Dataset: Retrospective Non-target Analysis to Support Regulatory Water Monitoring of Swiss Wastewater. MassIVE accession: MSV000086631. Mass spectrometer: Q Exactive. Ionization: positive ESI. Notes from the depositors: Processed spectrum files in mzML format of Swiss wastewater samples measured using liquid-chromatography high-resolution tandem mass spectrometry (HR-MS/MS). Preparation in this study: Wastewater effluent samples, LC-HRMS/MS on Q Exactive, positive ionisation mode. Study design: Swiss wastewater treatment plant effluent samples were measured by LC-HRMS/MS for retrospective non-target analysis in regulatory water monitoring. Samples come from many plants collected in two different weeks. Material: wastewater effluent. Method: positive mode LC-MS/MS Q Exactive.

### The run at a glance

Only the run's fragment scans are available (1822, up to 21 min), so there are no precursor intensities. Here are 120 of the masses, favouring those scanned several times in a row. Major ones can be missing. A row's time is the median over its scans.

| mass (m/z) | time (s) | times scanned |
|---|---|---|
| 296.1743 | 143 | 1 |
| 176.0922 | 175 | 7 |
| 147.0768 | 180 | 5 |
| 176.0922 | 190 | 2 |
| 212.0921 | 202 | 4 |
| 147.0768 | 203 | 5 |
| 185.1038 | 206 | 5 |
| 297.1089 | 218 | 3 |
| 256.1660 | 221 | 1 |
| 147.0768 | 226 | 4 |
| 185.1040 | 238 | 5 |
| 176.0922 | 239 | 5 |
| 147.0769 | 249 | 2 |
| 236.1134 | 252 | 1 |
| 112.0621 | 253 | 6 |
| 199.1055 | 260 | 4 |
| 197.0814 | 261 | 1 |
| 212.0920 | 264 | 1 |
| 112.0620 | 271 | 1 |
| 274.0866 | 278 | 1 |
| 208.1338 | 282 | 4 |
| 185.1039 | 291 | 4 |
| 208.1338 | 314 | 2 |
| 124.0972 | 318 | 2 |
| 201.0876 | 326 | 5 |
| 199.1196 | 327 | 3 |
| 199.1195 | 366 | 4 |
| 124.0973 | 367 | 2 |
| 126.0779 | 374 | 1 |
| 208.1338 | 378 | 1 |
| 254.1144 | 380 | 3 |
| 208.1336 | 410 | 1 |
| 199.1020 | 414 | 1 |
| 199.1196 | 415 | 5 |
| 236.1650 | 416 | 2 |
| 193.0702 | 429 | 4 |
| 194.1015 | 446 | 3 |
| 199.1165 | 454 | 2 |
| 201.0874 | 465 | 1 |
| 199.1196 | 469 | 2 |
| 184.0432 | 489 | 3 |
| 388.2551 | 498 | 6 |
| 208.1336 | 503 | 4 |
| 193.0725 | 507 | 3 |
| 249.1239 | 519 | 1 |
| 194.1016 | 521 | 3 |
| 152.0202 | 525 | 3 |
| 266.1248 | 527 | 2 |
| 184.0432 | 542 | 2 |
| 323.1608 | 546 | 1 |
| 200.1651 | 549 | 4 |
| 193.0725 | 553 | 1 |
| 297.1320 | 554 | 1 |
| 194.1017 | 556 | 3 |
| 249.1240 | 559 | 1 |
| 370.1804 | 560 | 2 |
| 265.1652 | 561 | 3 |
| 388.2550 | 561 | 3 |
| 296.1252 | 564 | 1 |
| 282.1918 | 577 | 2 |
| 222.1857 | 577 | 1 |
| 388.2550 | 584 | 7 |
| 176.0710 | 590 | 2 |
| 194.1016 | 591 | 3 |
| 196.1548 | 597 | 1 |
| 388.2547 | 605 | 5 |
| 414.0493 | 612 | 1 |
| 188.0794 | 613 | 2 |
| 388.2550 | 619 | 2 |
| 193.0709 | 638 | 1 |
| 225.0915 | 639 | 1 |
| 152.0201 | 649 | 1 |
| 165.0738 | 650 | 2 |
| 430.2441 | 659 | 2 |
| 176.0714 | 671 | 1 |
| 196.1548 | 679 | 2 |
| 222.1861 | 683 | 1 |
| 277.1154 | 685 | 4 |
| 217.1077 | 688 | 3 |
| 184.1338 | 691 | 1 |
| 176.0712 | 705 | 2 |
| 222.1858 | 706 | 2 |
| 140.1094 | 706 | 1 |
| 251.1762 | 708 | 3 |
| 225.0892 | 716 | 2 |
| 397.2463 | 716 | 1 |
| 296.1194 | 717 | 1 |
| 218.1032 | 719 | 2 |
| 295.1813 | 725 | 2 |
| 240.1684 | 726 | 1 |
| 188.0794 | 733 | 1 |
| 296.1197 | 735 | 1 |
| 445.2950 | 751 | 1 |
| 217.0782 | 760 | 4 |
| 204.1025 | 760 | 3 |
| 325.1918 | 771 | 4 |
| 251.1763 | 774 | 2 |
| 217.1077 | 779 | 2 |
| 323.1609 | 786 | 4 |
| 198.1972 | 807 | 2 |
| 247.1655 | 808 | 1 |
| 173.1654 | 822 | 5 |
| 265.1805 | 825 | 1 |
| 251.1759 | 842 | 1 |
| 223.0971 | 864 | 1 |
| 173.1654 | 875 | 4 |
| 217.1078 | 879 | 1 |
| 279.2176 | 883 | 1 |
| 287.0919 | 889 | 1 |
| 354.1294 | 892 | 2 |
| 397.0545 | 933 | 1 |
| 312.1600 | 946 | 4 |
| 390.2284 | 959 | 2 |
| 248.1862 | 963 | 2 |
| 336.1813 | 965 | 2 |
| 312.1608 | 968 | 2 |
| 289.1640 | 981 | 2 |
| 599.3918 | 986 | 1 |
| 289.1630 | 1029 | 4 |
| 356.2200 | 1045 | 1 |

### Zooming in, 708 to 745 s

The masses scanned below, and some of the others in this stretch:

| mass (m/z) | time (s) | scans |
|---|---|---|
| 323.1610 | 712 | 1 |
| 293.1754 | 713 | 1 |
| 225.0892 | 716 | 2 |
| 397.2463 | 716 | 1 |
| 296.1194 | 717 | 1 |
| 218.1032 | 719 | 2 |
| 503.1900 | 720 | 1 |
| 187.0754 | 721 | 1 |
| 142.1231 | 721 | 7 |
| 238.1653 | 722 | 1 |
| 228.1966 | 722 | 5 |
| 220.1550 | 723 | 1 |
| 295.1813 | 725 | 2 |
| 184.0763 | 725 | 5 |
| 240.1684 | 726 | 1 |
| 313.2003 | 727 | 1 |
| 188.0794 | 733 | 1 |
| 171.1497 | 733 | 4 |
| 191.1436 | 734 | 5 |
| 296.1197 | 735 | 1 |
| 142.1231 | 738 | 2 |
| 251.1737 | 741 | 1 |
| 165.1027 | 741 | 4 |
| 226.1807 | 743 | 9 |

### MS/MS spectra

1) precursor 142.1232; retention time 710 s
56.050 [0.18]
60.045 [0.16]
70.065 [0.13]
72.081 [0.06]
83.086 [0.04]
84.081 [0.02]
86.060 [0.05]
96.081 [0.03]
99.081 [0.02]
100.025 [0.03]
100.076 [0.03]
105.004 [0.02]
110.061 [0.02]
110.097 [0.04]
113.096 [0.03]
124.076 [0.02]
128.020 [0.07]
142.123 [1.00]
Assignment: Ion formula C8H16NO+; adduct and structure open. Confidence 1.00.
Assigned peaks: m/z 56.050 C3H6N+ (loss of C5H10O); m/z 60.045 C2H6NO+ (loss of C6H10); m/z 70.065 C4H8N+ (loss of C4H8O); m/z 72.081 C4H10N+ (loss of C4H6O); m/z 83.086 C6H11+ (loss of C2H5NO); m/z 84.081 C5H10N+ (loss of C3H6O); m/z 86.060 C4H8NO+ (loss of C4H8); m/z 96.081 C6H10N+ (loss of C2H6O); m/z 99.081 C6H11O+ (loss of C2H5N); m/z 100.076 C5H10NO+ (loss of C3H6); m/z 110.097 C7H12N+ (loss of CH4O); m/z 113.096 C7H13O+ (loss of CH3N); m/z 142.123 C8H16NO+ precursor

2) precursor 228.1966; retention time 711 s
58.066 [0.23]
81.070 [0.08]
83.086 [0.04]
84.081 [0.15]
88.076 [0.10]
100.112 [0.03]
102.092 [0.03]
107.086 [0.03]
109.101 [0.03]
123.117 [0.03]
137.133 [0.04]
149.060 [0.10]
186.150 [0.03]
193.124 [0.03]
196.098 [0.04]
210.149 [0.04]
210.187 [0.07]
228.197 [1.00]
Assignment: Ion formula C13H26NO2+; adduct and structure open. Confidence 0.96.
Assigned peaks: m/z 58.066 C3H8N+; m/z 81.070 C6H9+; m/z 83.086 C6H11+; m/z 84.081 C5H10N+; m/z 88.076 C4H10NO+; m/z 100.112 C6H14N+; m/z 102.092 C5H12NO+; m/z 107.086 C8H11+; m/z 109.101 C8H13+; m/z 123.117 C9H15+; m/z 137.133 C10H17+ (loss of C3H9NO2); m/z 186.150 C10H20NO2+ (loss of C3H6); m/z 210.187 C13H24NO+ (loss of H2O); m/z 228.197 C13H26NO2+ precursor

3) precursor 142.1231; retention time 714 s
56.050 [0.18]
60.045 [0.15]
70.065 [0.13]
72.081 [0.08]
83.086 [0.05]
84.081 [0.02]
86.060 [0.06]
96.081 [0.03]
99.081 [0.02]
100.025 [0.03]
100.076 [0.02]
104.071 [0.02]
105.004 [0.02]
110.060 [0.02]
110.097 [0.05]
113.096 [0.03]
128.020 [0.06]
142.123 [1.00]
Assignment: Ion formula C8H16NO+; adduct and structure open. Confidence 1.00.
Assigned peaks: m/z 56.050 C3H6N+ (loss of C5H10O); m/z 60.045 C2H6NO+ (loss of C6H10); m/z 70.065 C4H8N+ (loss of C4H8O); m/z 72.081 C4H10N+ (loss of C4H6O); m/z 83.086 C6H11+ (loss of C2H5NO); m/z 84.081 C5H10N+ (loss of C3H6O); m/z 86.060 C4H8NO+ (loss of C4H8); m/z 96.081 C6H10N+ (loss of C2H6O); m/z 99.081 C6H11O+ (loss of C2H5N); m/z 100.076 C5H10NO+ (loss of C3H6); m/z 110.097 C7H12N+ (loss of CH4O); m/z 113.096 C7H13O+ (loss of CH3N); m/z 142.123 C8H16NO+ precursor

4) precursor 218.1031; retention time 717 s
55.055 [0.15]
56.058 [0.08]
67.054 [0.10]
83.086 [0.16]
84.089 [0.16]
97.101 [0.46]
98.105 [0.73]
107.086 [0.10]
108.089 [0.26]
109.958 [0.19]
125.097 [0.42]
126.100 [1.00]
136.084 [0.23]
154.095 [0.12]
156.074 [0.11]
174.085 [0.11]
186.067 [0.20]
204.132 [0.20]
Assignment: Fragments with one fitting formula: 83.086 C6H11+, 67.054 C5H7+, 55.055 C4H7+.

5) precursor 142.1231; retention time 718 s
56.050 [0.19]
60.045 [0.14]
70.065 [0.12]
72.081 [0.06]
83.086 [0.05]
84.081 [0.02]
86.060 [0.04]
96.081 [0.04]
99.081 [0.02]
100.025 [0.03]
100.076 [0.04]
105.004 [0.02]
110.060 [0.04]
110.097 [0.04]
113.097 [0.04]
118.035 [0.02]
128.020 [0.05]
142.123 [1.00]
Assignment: Ion formula C8H16NO+; adduct and structure open. Confidence 1.00.
Assigned peaks: m/z 56.050 C3H6N+ (loss of C5H10O); m/z 60.045 C2H6NO+ (loss of C6H10); m/z 70.065 C4H8N+ (loss of C4H8O); m/z 72.081 C4H10N+ (loss of C4H6O); m/z 83.086 C6H11+ (loss of C2H5NO); m/z 84.081 C5H10N+ (loss of C3H6O); m/z 86.060 C4H8NO+ (loss of C4H8); m/z 96.081 C6H10N+ (loss of C2H6O); m/z 99.081 C6H11O+ (loss of C2H5N); m/z 100.076 C5H10NO+ (loss of C3H6); m/z 110.097 C7H12N+ (loss of CH4O); m/z 113.097 C7H13O+ (loss of CH3N); m/z 142.123 C8H16NO+ precursor

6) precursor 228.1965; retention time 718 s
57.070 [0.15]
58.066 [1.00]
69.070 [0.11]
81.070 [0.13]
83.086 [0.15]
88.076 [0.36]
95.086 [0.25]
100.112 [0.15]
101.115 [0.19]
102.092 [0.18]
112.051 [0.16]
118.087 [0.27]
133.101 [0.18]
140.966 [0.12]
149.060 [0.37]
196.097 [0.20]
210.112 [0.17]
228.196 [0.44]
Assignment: Ion formula C13H26NO2+; adduct and structure open. Confidence 1.00.
Assigned peaks: m/z 57.070 C4H9+; m/z 58.066 C3H8N+; m/z 69.070 C5H9+; m/z 81.070 C6H9+; m/z 83.086 C6H11+; m/z 88.076 C4H10NO+; m/z 95.086 C7H11+; m/z 100.112 C6H14N+; m/z 102.092 C5H12NO+; m/z 118.087 C5H12NO2+; m/z 133.101 C10H13+; m/z 228.196 C13H26NO2+ precursor

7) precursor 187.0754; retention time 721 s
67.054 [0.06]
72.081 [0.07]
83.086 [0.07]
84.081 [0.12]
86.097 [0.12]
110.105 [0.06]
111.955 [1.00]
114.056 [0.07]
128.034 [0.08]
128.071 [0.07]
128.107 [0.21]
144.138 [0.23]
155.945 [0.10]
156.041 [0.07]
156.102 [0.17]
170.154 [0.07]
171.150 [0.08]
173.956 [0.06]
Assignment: Fragments with one fitting formula: 84.081 C5H10N+, 72.081 C4H10N+, 67.054 C5H7+.

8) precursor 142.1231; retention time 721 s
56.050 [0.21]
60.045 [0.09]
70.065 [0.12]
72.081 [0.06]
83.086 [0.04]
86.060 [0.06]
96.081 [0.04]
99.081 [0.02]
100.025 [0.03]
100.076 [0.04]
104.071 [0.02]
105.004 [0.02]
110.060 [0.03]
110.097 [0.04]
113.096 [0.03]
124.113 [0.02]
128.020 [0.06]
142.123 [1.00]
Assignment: Ion formula C8H16NO+; adduct and structure open. Confidence 1.00.
Assigned peaks: m/z 56.050 C3H6N+ (loss of C5H10O); m/z 60.045 C2H6NO+ (loss of C6H10); m/z 70.065 C4H8N+ (loss of C4H8O); m/z 72.081 C4H10N+ (loss of C4H6O); m/z 83.086 C6H11+ (loss of C2H5NO); m/z 86.060 C4H8NO+ (loss of C4H8); m/z 96.081 C6H10N+ (loss of C2H6O); m/z 99.081 C6H11O+ (loss of C2H5N); m/z 100.076 C5H10NO+ (loss of C3H6); m/z 110.097 C7H12N+ (loss of CH4O); m/z 113.096 C7H13O+ (loss of CH3N); m/z 124.113 C8H14N+ (loss of H2O); m/z 142.123 C8H16NO+ precursor

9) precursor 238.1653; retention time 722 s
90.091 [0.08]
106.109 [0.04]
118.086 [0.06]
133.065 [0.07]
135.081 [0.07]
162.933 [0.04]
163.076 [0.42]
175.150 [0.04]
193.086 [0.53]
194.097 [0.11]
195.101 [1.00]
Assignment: Tentative composition C10H24NO5+. Another ion of the same compound would help confirm this. Some main peaks are unassigned, so the spectrum may be mixed.

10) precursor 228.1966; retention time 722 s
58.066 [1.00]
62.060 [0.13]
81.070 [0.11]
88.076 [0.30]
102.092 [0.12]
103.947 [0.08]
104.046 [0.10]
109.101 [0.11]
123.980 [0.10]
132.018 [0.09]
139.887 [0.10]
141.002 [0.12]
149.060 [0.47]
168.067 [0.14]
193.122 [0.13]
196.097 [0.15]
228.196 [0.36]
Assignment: Ion formula C13H26NO2+; adduct and structure open. Confidence 0.98.
Assigned peaks: m/z 58.066 C3H8N+; m/z 62.060 C2H8NO+; m/z 81.070 C6H9+; m/z 88.076 C4H10NO+; m/z 102.092 C5H12NO+; m/z 109.101 C8H13+; m/z 228.196 C13H26NO2+ precursor

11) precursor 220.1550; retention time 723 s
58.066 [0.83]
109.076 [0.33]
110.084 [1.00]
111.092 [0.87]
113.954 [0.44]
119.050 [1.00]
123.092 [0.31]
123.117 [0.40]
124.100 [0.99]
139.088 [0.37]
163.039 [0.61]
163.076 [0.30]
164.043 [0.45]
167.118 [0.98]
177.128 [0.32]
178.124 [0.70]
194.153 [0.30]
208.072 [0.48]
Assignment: Tentative composition C10H22NO4+. This scan alone may not settle the call. Some main peaks are unassigned, so the spectrum may be mixed.

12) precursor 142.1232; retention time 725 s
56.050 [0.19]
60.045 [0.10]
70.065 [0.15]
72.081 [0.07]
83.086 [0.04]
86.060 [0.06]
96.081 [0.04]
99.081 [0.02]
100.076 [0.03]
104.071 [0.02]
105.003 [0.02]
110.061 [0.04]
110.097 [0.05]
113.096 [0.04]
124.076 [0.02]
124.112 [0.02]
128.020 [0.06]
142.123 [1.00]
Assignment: Ion formula C8H16NO+; adduct and structure open. Confidence 1.00.
Assigned peaks: m/z 56.050 C3H6N+ (loss of C5H10O); m/z 60.045 C2H6NO+ (loss of C6H10); m/z 70.065 C4H8N+ (loss of C4H8O); m/z 72.081 C4H10N+ (loss of C4H6O); m/z 83.086 C6H11+ (loss of C2H5NO); m/z 86.060 C4H8NO+ (loss of C4H8); m/z 96.081 C6H10N+ (loss of C2H6O); m/z 99.081 C6H11O+ (loss of C2H5N); m/z 100.076 C5H10NO+ (loss of C3H6); m/z 110.097 C7H12N+ (loss of CH4O); m/z 113.096 C7H13O+ (loss of CH3N); m/z 124.112 C8H14N+ (loss of H2O); m/z 142.123 C8H16NO+ precursor

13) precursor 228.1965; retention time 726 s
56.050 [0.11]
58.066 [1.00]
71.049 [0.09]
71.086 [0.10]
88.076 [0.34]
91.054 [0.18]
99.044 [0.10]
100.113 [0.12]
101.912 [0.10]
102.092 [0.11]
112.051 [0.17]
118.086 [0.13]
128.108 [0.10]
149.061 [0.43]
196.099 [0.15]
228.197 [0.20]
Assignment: Ion formula C13H26NO2+; adduct and structure open. Confidence 0.98.
Assigned peaks: m/z 56.050 C3H6N+; m/z 58.066 C3H8N+; m/z 71.049 C4H7O+; m/z 71.086 C5H11+; m/z 88.076 C4H10NO+; m/z 91.054 C7H7+; m/z 99.044 C5H7O2+; m/z 100.113 C6H14N+; m/z 102.092 C5H12NO+; m/z 118.086 C5H12NO2+; m/z 128.108 C7H14NO+; m/z 228.197 C13H26NO2+ precursor

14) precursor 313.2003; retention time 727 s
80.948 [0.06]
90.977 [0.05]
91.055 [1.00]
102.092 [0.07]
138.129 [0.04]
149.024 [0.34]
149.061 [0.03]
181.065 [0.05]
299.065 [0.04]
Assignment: Fragments with one fitting formula: 102.092 C5H12NO+, 91.055 C7H7+.

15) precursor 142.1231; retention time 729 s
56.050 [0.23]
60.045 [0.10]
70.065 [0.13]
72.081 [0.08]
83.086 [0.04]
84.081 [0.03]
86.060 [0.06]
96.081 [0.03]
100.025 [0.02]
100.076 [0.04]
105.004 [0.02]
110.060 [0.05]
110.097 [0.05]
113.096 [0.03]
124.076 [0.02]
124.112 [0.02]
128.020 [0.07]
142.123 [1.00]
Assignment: Ion formula C8H16NO+; adduct and structure open. Confidence 1.00.
Assigned peaks: m/z 56.050 C3H6N+ (loss of C5H10O); m/z 60.045 C2H6NO+ (loss of C6H10); m/z 70.065 C4H8N+ (loss of C4H8O); m/z 72.081 C4H10N+ (loss of C4H6O); m/z 83.086 C6H11+ (loss of C2H5NO); m/z 84.081 C5H10N+ (loss of C3H6O); m/z 86.060 C4H8NO+ (loss of C4H8); m/z 96.081 C6H10N+ (loss of C2H6O); m/z 100.076 C5H10NO+ (loss of C3H6); m/z 110.097 C7H12N+ (loss of CH4O); m/z 113.096 C7H13O+ (loss of CH3N); m/z 124.112 C8H14N+ (loss of H2O); m/z 142.123 C8H16NO+ precursor

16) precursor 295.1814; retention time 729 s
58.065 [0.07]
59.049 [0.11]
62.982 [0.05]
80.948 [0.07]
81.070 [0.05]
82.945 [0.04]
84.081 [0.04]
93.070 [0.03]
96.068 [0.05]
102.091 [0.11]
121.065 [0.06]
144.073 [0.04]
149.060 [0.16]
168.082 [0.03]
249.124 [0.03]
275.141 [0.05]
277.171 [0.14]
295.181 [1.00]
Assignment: Ion formula C19H23N2O+; adduct and structure open. Confidence 0.97.
Assigned peaks: m/z 58.065 C3H8N+; m/z 59.049 C3H7O+; m/z 81.070 C6H9+; m/z 84.081 C5H10N+; m/z 93.070 C7H9+; m/z 102.091 C5H12NO+; m/z 121.065 C8H9O+; m/z 168.082 C12H10N+; m/z 277.171 C19H21N2+ (loss of H2O); m/z 295.181 C19H23N2O+ precursor

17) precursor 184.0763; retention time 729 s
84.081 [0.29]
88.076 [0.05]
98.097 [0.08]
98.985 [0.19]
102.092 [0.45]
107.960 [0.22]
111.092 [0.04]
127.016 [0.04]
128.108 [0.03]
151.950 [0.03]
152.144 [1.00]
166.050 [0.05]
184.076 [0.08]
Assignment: Fragments with one fitting formula: 88.076 C4H10NO+.

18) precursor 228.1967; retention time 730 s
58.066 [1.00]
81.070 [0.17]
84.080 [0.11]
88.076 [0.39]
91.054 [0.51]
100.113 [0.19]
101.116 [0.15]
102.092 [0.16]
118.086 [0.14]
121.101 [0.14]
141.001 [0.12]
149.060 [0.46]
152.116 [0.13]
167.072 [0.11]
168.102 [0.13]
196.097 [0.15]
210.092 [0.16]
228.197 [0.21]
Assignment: Tentative composition C13H26NO2+. Confidence 0.56.
Assigned peaks: m/z 58.066 C3H8N+; m/z 81.070 C6H9+; m/z 84.080 C5H10N+; m/z 88.076 C4H10NO+; m/z 91.054 C7H7+; m/z 100.113 C6H14N+; m/z 102.092 C5H12NO+; m/z 118.086 C5H12NO2+; m/z 121.101 C9H13+; m/z 228.197 C13H26NO2+ precursor

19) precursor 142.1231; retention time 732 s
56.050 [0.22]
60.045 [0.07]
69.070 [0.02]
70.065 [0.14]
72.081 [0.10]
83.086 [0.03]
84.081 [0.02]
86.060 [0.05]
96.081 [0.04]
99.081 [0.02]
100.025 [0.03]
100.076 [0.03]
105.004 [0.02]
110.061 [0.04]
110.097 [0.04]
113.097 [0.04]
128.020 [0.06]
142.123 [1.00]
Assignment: Ion formula C8H16NO+; adduct and structure open. Confidence 1.00.
Assigned peaks: m/z 56.050 C3H6N+ (loss of C5H10O); m/z 60.045 C2H6NO+ (loss of C6H10); m/z 69.070 C5H9+ (loss of C3H7NO); m/z 70.065 C4H8N+ (loss of C4H8O); m/z 72.081 C4H10N+ (loss of C4H6O); m/z 83.086 C6H11+ (loss of C2H5NO); m/z 84.081 C5H10N+ (loss of C3H6O); m/z 86.060 C4H8NO+ (loss of C4H8); m/z 96.081 C6H10N+ (loss of C2H6O); m/z 99.081 C6H11O+ (loss of C2H5N); m/z 100.076 C5H10NO+ (loss of C3H6); m/z 110.097 C7H12N+ (loss of CH4O); m/z 113.097 C7H13O+ (loss of CH3N); m/z 142.123 C8H16NO+ precursor

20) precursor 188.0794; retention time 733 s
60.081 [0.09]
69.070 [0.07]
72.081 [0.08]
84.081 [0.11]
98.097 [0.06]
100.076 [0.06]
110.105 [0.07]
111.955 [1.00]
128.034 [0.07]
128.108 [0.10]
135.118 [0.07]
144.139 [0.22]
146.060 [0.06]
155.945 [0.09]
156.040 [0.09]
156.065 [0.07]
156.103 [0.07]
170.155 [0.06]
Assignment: Fragments with one fitting formula: 128.034 C5H6NO3+, 84.081 C5H10N+, 72.081 C4H10N+, 69.070 C5H9+.

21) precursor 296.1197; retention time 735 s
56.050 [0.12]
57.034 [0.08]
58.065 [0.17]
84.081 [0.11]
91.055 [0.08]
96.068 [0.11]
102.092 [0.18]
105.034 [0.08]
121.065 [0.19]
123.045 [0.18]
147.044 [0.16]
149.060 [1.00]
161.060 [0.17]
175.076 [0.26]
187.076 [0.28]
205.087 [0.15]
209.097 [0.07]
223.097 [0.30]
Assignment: Fragments with one fitting formula: 91.055 C7H7+, 84.081 C5H10N+, 58.065 C3H8N+, 57.034 C3H5O+, 56.050 C3H6N+.

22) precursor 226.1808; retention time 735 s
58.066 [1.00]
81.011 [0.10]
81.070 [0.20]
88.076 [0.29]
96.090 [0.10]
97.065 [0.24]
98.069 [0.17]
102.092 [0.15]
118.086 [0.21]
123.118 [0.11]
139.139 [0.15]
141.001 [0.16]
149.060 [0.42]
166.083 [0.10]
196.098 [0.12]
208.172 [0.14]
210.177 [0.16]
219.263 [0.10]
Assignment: Ion formula C13H24NO2+; adduct and structure open. Confidence 0.93.
Assigned peaks: m/z 58.066 C3H8N+; m/z 81.070 C6H9+; m/z 88.076 C4H10NO+; m/z 97.065 C6H9O+; m/z 102.092 C5H12NO+; m/z 118.086 C5H12NO2+; m/z 123.118 C9H15+

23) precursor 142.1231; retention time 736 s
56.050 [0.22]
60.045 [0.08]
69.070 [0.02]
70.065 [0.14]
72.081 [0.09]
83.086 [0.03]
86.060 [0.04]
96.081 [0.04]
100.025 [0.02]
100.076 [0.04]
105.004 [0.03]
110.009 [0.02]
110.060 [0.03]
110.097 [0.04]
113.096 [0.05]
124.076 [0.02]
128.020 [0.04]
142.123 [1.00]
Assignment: Ion formula C8H16NO+; adduct and structure open. Confidence 1.00.
Assigned peaks: m/z 56.050 C3H6N+ (loss of C5H10O); m/z 60.045 C2H6NO+ (loss of C6H10); m/z 69.070 C5H9+ (loss of C3H7NO); m/z 70.065 C4H8N+ (loss of C4H8O); m/z 72.081 C4H10N+ (loss of C4H6O); m/z 83.086 C6H11+ (loss of C2H5NO); m/z 86.060 C4H8NO+ (loss of C4H8); m/z 96.081 C6H10N+ (loss of C2H6O); m/z 100.076 C5H10NO+ (loss of C3H6); m/z 110.097 C7H12N+ (loss of CH4O); m/z 113.096 C7H13O+ (loss of CH3N); m/z 142.123 C8H16NO+ precursor

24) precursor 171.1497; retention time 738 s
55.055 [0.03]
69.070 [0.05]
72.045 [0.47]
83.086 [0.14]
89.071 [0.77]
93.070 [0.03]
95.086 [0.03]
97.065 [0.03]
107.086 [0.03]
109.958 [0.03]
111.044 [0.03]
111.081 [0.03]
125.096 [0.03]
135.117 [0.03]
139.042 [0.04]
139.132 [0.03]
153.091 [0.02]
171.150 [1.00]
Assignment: Tentatively 3-Cyclohexyl-1,1-dimethylurea, CN(C)C(=O)NC1CCCCC1 (C9H18N2O, [M+H]+). Confidence 0.64.
Chance of each structure for C9H18N2O [M+H]+: 0.64 3-Cyclohexyl-1,1-dimethylurea, CN(C)C(=O)NC1CCCCC1; 0.36 none of these
Assigned peaks: m/z 69.070 C5H9+; m/z 72.045 C3H6NO+ (loss of C6H13N); m/z 83.086 C6H11+ (loss of C3H8N2O); m/z 89.071 C3H9N2O+ (loss of C6H10); m/z 107.086 C8H11+; m/z 111.081 C7H11O+ (loss of C2H8N2); m/z 171.150 C9H19N2O+ precursor

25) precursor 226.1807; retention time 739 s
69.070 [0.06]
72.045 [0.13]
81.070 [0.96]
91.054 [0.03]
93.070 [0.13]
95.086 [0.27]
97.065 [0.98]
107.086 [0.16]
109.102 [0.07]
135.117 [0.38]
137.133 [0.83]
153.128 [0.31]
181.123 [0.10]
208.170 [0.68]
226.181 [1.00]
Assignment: Ion formula C13H24NO2+; adduct and structure open. Confidence 0.99.
Assigned peaks: m/z 69.070 C5H9+; m/z 72.045 C3H6NO+; m/z 81.070 C6H9+; m/z 93.070 C7H9+; m/z 95.086 C7H11+; m/z 97.065 C6H9O+; m/z 107.086 C8H11+; m/z 109.102 C8H13+; m/z 135.117 C10H15+ (loss of C3H9NO2); m/z 137.133 C10H17+ (loss of C3H7NO2); m/z 153.128 C10H17O+ (loss of C3H7NO); m/z 181.123 C11H17O2+ (loss of C2H7N); m/z 208.170 C13H22NO+ (loss of H2O); m/z 226.181 C13H24NO2+ precursor

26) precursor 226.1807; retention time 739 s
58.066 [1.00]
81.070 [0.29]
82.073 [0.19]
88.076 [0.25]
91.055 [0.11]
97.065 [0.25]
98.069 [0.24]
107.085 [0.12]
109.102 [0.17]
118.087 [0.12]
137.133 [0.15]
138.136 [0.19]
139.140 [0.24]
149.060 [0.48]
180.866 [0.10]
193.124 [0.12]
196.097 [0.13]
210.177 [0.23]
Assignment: Ion formula C13H24NO2+; adduct and structure open. Confidence 0.93.
Assigned peaks: m/z 58.066 C3H8N+; m/z 81.070 C6H9+; m/z 88.076 C4H10NO+; m/z 91.055 C7H7+; m/z 97.065 C6H9O+; m/z 107.085 C8H11+; m/z 109.102 C8H13+; m/z 118.087 C5H12NO2+; m/z 137.133 C10H17+ (loss of C3H7NO2)

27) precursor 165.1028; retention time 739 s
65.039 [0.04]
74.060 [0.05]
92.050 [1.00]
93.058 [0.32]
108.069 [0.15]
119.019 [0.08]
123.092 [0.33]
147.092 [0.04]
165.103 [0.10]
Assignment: Likely N-methyl-N'-phenylacetohydrazide, CC(=O)N(C)Nc1ccccc1 or a close isomer (C9H12N2O, [M+H]+). Confidence 0.72. Class: Benzene and substituted derivatives.
Chance of each structure for C9H12N2O [M+H]+: 0.43 N-methyl-N'-phenylacetohydrazide, CC(=O)N(C)Nc1ccccc1; 0.57 none of these
Assigned peaks: m/z 74.060 C3H8NO+ (loss of C6H5N); m/z 92.050 C6H6N+ (loss of C3H7NO); m/z 93.058 C6H7N+•; m/z 108.069 C6H8N2+•; m/z 123.092 C7H11N2+ (loss of C2H2O); m/z 147.092 C9H11N2+ (loss of H2O); m/z 165.103 C9H13N2O+ precursor

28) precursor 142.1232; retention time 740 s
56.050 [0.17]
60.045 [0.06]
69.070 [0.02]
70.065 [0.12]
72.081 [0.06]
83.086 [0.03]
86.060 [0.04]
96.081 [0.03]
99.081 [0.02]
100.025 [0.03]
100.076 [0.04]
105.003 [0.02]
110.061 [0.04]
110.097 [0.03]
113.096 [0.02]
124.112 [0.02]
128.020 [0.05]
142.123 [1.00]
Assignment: Ion formula C8H16NO+; adduct and structure open. Confidence 1.00.
Assigned peaks: m/z 56.050 C3H6N+ (loss of C5H10O); m/z 60.045 C2H6NO+ (loss of C6H10); m/z 69.070 C5H9+ (loss of C3H7NO); m/z 70.065 C4H8N+ (loss of C4H8O); m/z 72.081 C4H10N+ (loss of C4H6O); m/z 83.086 C6H11+ (loss of C2H5NO); m/z 86.060 C4H8NO+ (loss of C4H8); m/z 96.081 C6H10N+ (loss of C2H6O); m/z 99.081 C6H11O+ (loss of C2H5N); m/z 100.076 C5H10NO+ (loss of C3H6); m/z 110.097 C7H12N+ (loss of CH4O); m/z 113.096 C7H13O+ (loss of CH3N); m/z 124.112 C8H14N+ (loss of H2O); m/z 142.123 C8H16NO+ precursor

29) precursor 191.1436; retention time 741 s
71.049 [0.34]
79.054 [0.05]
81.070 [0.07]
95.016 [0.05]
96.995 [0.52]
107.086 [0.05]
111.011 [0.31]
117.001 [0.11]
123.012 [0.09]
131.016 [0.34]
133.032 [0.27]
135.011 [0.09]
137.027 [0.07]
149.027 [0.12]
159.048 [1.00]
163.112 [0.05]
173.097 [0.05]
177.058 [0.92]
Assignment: Tentative composition C13H19O+. Some main peaks are unassigned, so the spectrum may be mixed.

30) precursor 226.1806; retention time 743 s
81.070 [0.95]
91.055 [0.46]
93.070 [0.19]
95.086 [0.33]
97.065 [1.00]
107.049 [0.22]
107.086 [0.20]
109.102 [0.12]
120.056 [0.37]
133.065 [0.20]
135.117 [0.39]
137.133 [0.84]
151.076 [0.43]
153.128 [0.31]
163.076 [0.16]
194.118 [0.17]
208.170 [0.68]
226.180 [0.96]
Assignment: Ion formula C13H24NO2+; adduct and structure open. Confidence 0.99.
Assigned peaks: m/z 81.070 C6H9+; m/z 91.055 C7H7+; m/z 93.070 C7H9+; m/z 95.086 C7H11+; m/z 97.065 C6H9O+; m/z 107.049 C7H7O+; m/z 107.086 C8H11+; m/z 109.102 C8H13+; m/z 135.117 C10H15+ (loss of C3H9NO2); m/z 137.133 C10H17+ (loss of C3H7NO2); m/z 153.128 C10H17O+ (loss of C3H7NO); m/z 208.170 C13H22NO+ (loss of H2O); m/z 226.180 C13H24NO2+ precursor

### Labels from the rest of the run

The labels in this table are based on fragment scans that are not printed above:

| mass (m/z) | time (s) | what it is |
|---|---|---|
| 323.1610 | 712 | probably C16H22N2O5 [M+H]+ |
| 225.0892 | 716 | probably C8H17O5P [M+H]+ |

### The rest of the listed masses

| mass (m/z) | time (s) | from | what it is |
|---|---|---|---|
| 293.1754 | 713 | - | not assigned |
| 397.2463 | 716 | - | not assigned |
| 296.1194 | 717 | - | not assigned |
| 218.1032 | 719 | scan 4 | not assigned |
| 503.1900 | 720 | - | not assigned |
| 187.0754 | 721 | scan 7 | not assigned |
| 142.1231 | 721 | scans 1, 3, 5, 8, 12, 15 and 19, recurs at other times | C8H16NO+ (perhaps background, or a peak's tail) |
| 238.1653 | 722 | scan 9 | tentatively C10H24NO5+ (the spectrum may be mixed) |
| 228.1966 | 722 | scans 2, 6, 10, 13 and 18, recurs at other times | C13H26NO2+ (perhaps background, or a peak's tail) |
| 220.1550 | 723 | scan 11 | tentatively C10H22NO4+ (the spectrum may be mixed) |
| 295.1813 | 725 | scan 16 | C19H23N2O+ |
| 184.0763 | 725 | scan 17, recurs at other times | not assigned (perhaps background, or a peak's tail) |
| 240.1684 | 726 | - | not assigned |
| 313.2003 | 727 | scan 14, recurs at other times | not assigned (perhaps background, or a peak's tail) |
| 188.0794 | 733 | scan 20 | not assigned |
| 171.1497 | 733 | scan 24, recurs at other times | tentatively 3-Cyclohexyl-1,1-dimethylurea, C9H18N2O [M+H]+ (perhaps background, or a peak's tail) |
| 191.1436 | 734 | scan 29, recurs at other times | tentatively C13H19O+ (the spectrum may be mixed) (perhaps background, or a peak's tail) |
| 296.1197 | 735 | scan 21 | not assigned |
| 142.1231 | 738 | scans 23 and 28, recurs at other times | C8H16NO+ (perhaps background, or a peak's tail) |
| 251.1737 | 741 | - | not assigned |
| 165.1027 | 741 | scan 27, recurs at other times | likely N-methyl-N'-phenylacetohydrazide or an isomer, C9H12N2O [M+H]+ (perhaps background, or a peak's tail) |
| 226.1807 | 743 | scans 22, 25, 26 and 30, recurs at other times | C13H24NO2+ (perhaps background, or a peak's tail) |